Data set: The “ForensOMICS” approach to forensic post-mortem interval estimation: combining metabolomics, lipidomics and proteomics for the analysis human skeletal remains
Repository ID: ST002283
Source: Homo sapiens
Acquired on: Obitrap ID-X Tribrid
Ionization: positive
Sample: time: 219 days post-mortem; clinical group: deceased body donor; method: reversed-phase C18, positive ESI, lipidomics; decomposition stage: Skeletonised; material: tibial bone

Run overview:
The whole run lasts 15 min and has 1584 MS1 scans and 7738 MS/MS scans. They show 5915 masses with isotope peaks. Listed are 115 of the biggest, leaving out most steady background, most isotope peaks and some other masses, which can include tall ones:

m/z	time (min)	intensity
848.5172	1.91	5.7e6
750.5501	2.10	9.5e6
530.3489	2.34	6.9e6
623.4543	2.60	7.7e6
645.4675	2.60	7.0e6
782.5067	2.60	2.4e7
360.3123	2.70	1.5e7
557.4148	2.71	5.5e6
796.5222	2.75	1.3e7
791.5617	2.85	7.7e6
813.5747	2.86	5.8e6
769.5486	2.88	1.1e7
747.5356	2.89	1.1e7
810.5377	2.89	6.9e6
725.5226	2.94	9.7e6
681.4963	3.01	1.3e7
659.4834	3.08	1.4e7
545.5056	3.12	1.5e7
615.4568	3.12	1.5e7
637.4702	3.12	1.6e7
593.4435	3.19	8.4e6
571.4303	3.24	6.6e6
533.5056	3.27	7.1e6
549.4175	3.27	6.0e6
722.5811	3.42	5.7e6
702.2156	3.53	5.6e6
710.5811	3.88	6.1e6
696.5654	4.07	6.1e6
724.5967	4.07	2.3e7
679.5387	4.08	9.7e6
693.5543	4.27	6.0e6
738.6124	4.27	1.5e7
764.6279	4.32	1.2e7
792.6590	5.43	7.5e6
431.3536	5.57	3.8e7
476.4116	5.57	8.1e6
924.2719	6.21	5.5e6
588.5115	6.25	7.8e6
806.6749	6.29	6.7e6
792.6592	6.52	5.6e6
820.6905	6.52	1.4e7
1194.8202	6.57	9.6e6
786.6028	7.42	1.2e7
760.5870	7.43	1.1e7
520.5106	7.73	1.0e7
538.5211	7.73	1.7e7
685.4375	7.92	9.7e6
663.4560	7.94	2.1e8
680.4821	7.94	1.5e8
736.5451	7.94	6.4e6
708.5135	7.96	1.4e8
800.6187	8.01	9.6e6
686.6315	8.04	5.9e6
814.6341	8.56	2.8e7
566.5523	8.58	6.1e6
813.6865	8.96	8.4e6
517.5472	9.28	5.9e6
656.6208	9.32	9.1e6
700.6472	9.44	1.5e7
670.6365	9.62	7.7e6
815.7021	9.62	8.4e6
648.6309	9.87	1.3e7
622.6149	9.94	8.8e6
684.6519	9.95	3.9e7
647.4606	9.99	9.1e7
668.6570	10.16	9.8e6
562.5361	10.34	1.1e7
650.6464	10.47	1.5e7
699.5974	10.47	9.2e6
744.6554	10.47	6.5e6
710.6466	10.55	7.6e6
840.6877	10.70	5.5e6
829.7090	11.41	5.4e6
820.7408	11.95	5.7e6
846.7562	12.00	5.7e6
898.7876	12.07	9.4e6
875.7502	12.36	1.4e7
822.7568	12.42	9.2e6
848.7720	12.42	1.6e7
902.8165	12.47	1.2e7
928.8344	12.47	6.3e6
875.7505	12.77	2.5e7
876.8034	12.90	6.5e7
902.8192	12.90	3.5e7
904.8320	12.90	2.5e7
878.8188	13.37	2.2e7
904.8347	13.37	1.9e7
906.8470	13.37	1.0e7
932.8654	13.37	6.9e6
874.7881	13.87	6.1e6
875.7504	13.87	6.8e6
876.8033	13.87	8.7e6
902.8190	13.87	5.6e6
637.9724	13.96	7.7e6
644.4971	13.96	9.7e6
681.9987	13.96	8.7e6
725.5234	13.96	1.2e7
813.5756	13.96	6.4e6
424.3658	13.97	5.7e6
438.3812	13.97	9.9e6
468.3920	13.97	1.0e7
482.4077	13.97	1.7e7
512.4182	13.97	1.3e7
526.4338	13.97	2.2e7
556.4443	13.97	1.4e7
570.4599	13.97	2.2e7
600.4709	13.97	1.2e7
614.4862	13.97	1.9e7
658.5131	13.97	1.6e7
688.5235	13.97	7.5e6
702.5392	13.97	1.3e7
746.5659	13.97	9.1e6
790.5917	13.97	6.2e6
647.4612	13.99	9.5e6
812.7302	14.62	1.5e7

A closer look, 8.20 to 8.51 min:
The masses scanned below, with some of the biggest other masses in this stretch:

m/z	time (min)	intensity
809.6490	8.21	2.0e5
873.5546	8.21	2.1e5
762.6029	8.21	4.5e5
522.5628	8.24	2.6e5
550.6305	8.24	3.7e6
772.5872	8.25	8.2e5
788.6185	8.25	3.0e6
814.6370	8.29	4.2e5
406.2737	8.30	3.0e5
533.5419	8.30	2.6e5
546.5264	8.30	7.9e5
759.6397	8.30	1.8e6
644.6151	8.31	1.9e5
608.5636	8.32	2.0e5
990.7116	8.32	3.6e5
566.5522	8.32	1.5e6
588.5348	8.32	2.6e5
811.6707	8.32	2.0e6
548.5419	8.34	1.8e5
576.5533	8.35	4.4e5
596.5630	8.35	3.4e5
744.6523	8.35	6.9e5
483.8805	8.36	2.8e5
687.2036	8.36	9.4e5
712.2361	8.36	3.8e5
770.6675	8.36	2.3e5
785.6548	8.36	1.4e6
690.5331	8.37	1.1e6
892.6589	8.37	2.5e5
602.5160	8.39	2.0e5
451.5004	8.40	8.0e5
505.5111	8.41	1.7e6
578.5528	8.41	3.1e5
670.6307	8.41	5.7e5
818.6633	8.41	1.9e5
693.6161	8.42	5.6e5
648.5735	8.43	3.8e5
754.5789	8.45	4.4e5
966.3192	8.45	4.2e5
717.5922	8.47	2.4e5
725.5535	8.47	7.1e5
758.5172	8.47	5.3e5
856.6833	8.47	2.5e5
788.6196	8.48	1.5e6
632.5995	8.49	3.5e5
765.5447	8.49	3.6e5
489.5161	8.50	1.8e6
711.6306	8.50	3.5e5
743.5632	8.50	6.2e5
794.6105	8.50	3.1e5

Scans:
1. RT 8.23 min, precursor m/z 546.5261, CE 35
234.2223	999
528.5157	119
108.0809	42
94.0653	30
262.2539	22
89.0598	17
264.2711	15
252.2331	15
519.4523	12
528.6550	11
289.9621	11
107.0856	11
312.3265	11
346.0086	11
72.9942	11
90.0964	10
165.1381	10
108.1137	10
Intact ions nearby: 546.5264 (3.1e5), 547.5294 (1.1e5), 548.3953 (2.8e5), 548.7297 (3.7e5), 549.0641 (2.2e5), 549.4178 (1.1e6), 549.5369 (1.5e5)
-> Composition C36H68NO2+; not identified further.
Peaks: 108.0809 C7H10N+; 234.2223 C16H28N+; 528.5157 C36H66NO+ (loss of H2O)

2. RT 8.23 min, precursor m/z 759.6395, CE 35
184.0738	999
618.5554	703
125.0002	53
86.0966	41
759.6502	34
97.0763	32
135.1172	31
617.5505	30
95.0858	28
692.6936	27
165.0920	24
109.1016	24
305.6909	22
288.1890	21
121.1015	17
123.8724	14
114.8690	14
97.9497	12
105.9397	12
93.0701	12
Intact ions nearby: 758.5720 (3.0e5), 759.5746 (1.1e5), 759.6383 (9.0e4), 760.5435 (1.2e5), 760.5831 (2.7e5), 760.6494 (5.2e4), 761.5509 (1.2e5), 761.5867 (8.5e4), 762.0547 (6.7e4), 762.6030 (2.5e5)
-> Likely formula C43H87N2O6P ([M+H]+, ion C43H88N2O6P+). Likely class: Sphingolipids.
Peaks: 86.0966 C5H12N+; 125.0002 C2H6O4P+; 184.0738 C5H15NO4P+

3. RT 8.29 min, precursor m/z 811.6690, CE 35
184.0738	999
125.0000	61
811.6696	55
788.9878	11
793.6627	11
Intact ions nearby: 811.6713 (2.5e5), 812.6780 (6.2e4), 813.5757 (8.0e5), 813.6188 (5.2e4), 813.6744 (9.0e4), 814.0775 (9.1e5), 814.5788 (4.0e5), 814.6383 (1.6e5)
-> Likely formula C47H91N2O6P ([M+H]+, ion C47H92N2O6P+). Likely class: Sphingolipids.
Peaks: 125.0000 C2H6O4P+; 184.0738 C5H15NO4P+; 811.6696 C47H92N2O6P+ (precursor)

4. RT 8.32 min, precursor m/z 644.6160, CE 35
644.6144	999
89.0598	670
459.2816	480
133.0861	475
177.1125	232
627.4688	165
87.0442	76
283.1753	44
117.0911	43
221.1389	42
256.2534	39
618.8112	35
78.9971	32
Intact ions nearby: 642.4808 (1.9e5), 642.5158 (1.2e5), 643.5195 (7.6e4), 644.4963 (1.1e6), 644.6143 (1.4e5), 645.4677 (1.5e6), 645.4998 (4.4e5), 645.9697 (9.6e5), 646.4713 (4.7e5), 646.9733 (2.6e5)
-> Low-mass fragments fit 117.0911 C6H13O2+, 89.0598 C4H9O2+, 87.0442 C4H7O2+. Possible markers: 89.0598 (polyethylene glycol unit). No formula scored well. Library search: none. The spectrum may be mixed.

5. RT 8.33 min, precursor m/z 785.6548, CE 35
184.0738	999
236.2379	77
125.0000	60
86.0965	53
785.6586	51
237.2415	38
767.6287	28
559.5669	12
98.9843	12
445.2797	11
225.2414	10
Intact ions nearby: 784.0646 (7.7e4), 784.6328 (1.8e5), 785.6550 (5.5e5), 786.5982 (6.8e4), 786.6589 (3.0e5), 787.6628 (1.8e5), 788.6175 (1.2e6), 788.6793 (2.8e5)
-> Fragments are those of a sphingomyelin. Mass fits SM 40:2;O2, C45H89N2O6P, as [M+H]+.
Peaks: 86.0965 C5H12N+; 125.0000 C2H6O4P+; 184.0738 C5H15NO4P+; 236.2379 C16H30N+; 785.6586 C45H90N2O6P+ (precursor)

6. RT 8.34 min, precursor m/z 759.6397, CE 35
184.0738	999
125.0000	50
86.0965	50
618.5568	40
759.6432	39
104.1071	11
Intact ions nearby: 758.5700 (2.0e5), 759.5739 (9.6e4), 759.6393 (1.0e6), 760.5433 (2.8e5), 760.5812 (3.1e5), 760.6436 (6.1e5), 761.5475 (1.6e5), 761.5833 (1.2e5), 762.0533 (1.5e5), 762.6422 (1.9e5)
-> SM 38:1;O2, C43H87N2O6P, [M+H]+; sphingomyelin by its class-specific fragments.
Peaks: 86.0965 C5H12N+; 125.0000 C2H6O4P+; 184.0738 C5H15NO4P+; 759.6432 C43H88N2O6P+ (precursor)

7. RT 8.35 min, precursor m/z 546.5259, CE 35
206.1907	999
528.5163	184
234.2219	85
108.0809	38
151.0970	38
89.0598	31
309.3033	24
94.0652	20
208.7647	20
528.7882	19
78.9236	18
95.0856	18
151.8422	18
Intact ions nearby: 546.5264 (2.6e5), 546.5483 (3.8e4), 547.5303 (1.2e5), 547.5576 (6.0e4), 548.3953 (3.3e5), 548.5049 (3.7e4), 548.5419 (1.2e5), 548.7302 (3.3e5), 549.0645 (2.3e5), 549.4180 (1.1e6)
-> Composition C36H68NO2+; not identified further. Likely class: Fatty Acyls.
Peaks: 206.1907 C14H24N+; 234.2219 C16H28N+; 528.5163 C36H66NO+ (loss of H2O)

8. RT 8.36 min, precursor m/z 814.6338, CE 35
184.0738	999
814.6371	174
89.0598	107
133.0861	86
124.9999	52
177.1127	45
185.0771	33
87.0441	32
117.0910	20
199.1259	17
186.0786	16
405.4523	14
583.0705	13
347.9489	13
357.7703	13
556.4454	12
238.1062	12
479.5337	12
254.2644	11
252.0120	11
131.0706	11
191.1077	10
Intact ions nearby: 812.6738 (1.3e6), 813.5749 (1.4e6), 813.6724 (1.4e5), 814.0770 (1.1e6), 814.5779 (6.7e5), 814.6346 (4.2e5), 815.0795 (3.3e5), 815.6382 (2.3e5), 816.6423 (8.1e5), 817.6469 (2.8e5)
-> Likely formula C46H88NO8P ([M+H]+, ion C46H89NO8P+). Likely class: Glycerophospholipids.
Peaks: 124.9999 C2H6O4P+; 184.0738 C5H15NO4P+; 814.6371 C46H89NO8P+ (precursor)

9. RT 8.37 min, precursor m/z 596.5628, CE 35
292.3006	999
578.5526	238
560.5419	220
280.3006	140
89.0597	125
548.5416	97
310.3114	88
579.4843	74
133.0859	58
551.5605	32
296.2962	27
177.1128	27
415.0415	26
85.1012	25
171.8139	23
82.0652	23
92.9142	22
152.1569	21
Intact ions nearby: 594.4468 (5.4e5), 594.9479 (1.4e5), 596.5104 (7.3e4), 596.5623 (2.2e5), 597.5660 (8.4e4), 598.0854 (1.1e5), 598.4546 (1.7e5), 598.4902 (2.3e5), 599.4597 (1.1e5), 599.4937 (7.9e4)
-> Likely formula C37H73NO4 ([M+H]+, ion C37H74NO4+).
Peaks: 280.3006 C19H38N+; 292.3006 C20H38N+; 310.3114 C20H40NO+; 548.5416 C36H70NO2+ (loss of CH4O2); 560.5419 C37H70NO2+ (loss of 2 H2O); 578.5526 C37H72NO3+ (loss of H2O)

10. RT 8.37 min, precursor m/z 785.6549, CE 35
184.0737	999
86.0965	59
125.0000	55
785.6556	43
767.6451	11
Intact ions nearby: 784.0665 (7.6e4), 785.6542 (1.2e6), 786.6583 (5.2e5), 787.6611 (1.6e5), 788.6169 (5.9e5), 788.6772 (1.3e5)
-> [M+H]+ of SM 40:2;O2, C45H89N2O6P.
Peaks: 86.0965 C5H12N+; 125.0000 C2H6O4P+; 184.0737 C5H15NO4P+; 785.6556 C45H90N2O6P+ (precursor)

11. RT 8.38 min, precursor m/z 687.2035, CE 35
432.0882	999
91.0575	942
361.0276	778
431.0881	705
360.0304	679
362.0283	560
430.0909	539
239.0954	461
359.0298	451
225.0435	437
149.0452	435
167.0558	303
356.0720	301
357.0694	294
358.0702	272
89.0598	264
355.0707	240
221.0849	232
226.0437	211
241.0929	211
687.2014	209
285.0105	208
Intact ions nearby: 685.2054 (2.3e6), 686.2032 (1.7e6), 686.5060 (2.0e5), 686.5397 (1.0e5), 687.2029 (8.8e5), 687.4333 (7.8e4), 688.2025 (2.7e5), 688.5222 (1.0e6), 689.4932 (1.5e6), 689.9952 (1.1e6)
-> Low-mass fragments fit 89.0598 C4H9O2+. Possible markers: 89.0598 (polyethylene glycol unit). No formula scored well. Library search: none.

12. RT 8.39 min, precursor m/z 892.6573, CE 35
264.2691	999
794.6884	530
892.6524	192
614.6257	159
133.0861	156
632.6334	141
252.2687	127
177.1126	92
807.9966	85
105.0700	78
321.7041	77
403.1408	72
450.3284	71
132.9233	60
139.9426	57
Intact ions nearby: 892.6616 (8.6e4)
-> Likely formula C48H93NO11S ([M+H]+, ion C48H94NO11S+). Likely class: Sphingolipids.
Peaks: 105.0700 C8H9+; 252.2687 C17H34N+; 264.2691 C18H34N+; 614.6257 C42H80NO+; 632.6334 C42H82NO2+; 794.6884 C48H92NO7+ (loss of H2O4S); 892.6524 C48H94NO11S+ (precursor)

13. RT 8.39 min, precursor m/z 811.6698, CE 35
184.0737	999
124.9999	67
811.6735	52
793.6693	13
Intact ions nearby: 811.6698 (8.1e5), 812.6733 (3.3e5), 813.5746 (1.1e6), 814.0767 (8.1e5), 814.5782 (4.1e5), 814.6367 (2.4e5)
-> Likely formula C47H91N2O6P ([M+H]+, ion C47H92N2O6P+). Likely class: Sphingolipids.
Peaks: 124.9999 C2H6O4P+; 184.0737 C5H15NO4P+; 811.6735 C47H92N2O6P+ (precursor)

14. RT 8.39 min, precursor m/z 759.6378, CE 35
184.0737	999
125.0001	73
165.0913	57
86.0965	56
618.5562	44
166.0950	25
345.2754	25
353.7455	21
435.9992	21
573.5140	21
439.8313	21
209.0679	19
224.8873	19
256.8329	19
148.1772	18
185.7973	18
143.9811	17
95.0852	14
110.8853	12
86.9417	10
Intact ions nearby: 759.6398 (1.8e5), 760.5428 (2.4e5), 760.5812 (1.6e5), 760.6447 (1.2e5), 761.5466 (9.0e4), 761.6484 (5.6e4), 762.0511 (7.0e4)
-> Lipid: SM 38:1;O2 (C43H87N2O6P, [M+H]+).
Peaks: 86.0965 C5H12N+; 125.0001 C2H6O4P+; 165.0913 C10H13O2+; 184.0737 C5H15NO4P+

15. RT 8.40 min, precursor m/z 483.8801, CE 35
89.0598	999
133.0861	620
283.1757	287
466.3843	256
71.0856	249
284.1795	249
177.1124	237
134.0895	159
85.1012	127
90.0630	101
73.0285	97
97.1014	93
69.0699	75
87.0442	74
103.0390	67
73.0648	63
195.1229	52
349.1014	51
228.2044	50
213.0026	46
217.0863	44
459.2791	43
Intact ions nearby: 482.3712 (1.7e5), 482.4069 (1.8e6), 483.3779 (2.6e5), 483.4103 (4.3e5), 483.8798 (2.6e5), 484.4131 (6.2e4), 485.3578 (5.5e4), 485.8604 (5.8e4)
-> Low-mass fragments fit 103.0390 C4H7O3+, 97.1014 C7H13+, 89.0598 C4H9O2+, 87.0442 C4H7O2+, 85.1012 C6H13+, 73.0648 C4H9O+, 73.0285 C3H5O2+, 71.0856 C5H11+, 69.0699 C5H9+. Possible markers: 89.0598 (polyethylene glycol unit). No formula scored well. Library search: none. The spectrum may be mixed.

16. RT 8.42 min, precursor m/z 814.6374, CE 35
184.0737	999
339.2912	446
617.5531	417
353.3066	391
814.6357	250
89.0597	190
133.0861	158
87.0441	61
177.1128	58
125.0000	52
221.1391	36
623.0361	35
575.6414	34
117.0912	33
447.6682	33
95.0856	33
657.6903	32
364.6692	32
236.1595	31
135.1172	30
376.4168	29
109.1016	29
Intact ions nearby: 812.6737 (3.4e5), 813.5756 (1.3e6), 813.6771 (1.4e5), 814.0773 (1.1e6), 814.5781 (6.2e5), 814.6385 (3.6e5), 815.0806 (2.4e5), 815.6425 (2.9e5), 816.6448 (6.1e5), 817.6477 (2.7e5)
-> [M+H]+ of PC 38:2, C46H88NO8P. This scan alone may not settle the call. The spectrum may be mixed.
Peaks: 87.0441 C4H7O2+; 125.0000 C2H6O4P+; 184.0737 C5H15NO4P+; 339.2912 C24H37N+•; 353.3066 C22H41O3+; 814.6357 C46H89NO8P+ (precursor)

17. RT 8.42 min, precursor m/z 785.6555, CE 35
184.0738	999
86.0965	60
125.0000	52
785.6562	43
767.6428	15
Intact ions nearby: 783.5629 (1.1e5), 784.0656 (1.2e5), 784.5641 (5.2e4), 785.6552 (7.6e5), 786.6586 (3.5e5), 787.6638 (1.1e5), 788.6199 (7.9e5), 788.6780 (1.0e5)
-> [M+H]+ of SM 40:2;O2, C45H89N2O6P.
Peaks: 86.0965 C5H12N+; 125.0000 C2H6O4P+; 184.0738 C5H15NO4P+; 785.6562 C45H90N2O6P+ (precursor)

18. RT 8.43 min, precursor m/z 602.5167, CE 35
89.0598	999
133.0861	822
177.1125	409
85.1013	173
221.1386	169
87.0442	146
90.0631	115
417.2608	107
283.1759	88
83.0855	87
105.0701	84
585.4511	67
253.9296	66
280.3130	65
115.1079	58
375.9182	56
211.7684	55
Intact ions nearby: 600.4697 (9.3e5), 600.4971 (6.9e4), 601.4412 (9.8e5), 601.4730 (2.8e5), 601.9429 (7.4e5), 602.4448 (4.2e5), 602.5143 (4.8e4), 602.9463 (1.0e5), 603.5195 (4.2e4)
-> Low-mass fragments fit 105.0701 C8H9+, 89.0598 C4H9O2+, 87.0442 C4H7O2+, 85.1013 C6H13+, 83.0855 C6H11+. Possible markers: 89.0598 (polyethylene glycol unit). No formula scored well. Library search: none. The spectrum may be mixed.

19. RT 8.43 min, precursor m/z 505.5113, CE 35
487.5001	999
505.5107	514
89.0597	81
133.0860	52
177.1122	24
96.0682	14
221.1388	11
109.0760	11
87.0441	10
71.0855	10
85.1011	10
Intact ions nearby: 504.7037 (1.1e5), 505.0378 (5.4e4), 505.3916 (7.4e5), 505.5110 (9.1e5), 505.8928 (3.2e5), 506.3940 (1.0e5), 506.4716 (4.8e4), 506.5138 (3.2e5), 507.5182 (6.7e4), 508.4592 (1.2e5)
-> Precursor loses H2O to 487.5001. Formula candidates: C33H65N2O+ 0.58. Top candidate: [M+H]+ of C33H64N2O. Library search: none. The spectrum may be mixed.

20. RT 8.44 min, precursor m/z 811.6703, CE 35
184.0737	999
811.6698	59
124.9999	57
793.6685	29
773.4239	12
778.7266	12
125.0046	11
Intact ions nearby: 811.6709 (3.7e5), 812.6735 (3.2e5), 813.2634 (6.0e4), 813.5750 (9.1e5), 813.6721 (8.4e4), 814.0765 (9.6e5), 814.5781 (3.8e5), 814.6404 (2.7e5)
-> sphingomyelin; SM 42:3;O2; C47H91N2O6P; [M+H]+.
Peaks: 124.9999 C2H6O4P+; 184.0737 C5H15NO4P+; 811.6698 C47H92N2O6P+ (precursor)

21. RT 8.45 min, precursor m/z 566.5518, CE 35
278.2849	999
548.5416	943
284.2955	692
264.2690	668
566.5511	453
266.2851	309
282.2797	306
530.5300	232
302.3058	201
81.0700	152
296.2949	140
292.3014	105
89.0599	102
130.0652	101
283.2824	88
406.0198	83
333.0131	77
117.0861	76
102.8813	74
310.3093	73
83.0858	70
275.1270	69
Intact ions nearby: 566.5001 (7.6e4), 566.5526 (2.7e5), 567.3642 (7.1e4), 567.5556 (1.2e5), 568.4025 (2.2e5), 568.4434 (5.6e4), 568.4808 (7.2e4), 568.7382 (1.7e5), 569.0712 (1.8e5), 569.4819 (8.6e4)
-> Fragments are those of a ceramide. Mass fits Cer 36:1;O2, C36H71NO3, as [M+H]+.
Peaks: 81.0700 C6H9+; 83.0858 C6H11+; 264.2690 C18H34N+; 266.2851 C18H36N+; 278.2849 C19H36N+; 282.2797 C18H36NO+; 284.2955 C18H38NO+; 296.2949 C19H38NO+; 302.3058 C18H40NO2+; 530.5300 C36H68NO+ (loss of 2 H2O); 548.5416 C36H70NO2+ (loss of H2O); 566.5511 C36H72NO3+ (precursor)

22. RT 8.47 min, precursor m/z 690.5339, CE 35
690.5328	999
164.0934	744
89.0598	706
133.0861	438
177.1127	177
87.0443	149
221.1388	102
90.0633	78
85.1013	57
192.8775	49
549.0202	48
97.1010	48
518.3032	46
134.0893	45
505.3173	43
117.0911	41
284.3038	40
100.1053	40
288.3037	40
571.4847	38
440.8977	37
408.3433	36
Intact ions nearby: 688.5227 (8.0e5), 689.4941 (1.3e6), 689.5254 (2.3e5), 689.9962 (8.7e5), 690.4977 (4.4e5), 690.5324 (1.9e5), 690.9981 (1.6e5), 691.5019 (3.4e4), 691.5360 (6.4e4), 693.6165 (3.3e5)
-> Low-mass fragments fit 164.0934 C7H10N5+, 117.0911 C6H13O2+, 97.1010 C7H13+, 89.0598 C4H9O2+, 87.0443 C4H7O2+, 85.1013 C6H13+. Possible markers: 89.0598 (polyethylene glycol unit). No formula scored well. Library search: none. The spectrum may be mixed.

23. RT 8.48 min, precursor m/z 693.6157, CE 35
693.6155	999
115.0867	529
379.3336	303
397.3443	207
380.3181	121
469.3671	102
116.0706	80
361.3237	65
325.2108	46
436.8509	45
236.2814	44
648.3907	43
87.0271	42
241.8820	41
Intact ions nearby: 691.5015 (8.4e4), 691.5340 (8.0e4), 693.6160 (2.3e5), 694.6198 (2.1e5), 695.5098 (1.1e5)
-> Likely formula C42H80N2O5 ([M+H]+, ion C42H81N2O5+). Likely class: Carboxylic acids and derivatives.
Peaks: 115.0867 C5H11N2O+; 116.0706 C5H10NO2+; 379.3336 C23H43N2O2+; 380.3181 C26H40N2+•; 397.3443 C23H45N2O3+; 693.6155 C42H81N2O5+ (precursor)

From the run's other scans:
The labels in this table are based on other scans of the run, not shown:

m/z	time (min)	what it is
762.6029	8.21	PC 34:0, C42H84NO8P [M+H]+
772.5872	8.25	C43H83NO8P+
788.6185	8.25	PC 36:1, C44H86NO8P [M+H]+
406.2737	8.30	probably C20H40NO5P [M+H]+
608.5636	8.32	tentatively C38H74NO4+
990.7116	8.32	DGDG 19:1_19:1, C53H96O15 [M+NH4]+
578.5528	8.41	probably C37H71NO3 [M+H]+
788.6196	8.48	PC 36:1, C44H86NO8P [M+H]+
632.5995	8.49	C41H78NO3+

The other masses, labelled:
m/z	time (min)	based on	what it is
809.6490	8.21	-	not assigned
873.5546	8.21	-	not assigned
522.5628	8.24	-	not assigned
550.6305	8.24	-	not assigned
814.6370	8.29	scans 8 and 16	likely PC 38:2, C46H88NO8P [M+H]+ (the spectrum may be mixed)
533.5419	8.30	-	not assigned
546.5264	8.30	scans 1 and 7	C36H68NO2+
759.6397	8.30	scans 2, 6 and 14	SM 38:1;O2, C43H87N2O6P [M+H]+
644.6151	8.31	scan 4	not assigned
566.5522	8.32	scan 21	Cer 36:1;O2, C36H71NO3 [M+H]+
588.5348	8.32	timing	probably [M+Na]+ of the molecule that gives 566.5522 (Cer 36:1;O2)
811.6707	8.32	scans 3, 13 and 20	SM 42:3;O2, C47H91N2O6P [M+H]+
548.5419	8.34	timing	probably [M+H-H2O]+ of the molecule that gives 566.5522 (Cer 36:1;O2)
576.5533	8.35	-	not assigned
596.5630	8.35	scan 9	probably C37H73NO4 [M+H]+
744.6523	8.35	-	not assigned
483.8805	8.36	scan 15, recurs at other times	not assigned (perhaps background, or a peak's tail)
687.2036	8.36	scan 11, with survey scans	probably an isotope peak of 684.2048
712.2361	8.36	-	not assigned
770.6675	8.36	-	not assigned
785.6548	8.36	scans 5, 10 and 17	SM 40:2;O2, C45H89N2O6P [M+H]+
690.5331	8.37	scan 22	not assigned
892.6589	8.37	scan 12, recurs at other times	probably C48H93NO11S [M+H]+ (perhaps background, or a peak's tail)
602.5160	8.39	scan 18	not assigned
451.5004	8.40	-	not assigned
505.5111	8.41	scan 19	not assigned
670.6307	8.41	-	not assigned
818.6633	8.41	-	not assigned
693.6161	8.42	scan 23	probably C42H80N2O5 [M+H]+
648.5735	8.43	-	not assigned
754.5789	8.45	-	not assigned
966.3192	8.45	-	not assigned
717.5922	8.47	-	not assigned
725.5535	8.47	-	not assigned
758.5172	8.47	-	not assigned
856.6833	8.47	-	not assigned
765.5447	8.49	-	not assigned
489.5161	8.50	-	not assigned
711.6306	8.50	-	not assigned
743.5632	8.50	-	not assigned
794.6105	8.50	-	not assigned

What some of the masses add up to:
- At 8.32 min, 3 masses probably come from one molecule, Cer 36:1;O2 (C36H71NO3): 566.5522 [M+H]+, 588.5348 [M+Na]+ and 548.5419 [M+H-H2O]+.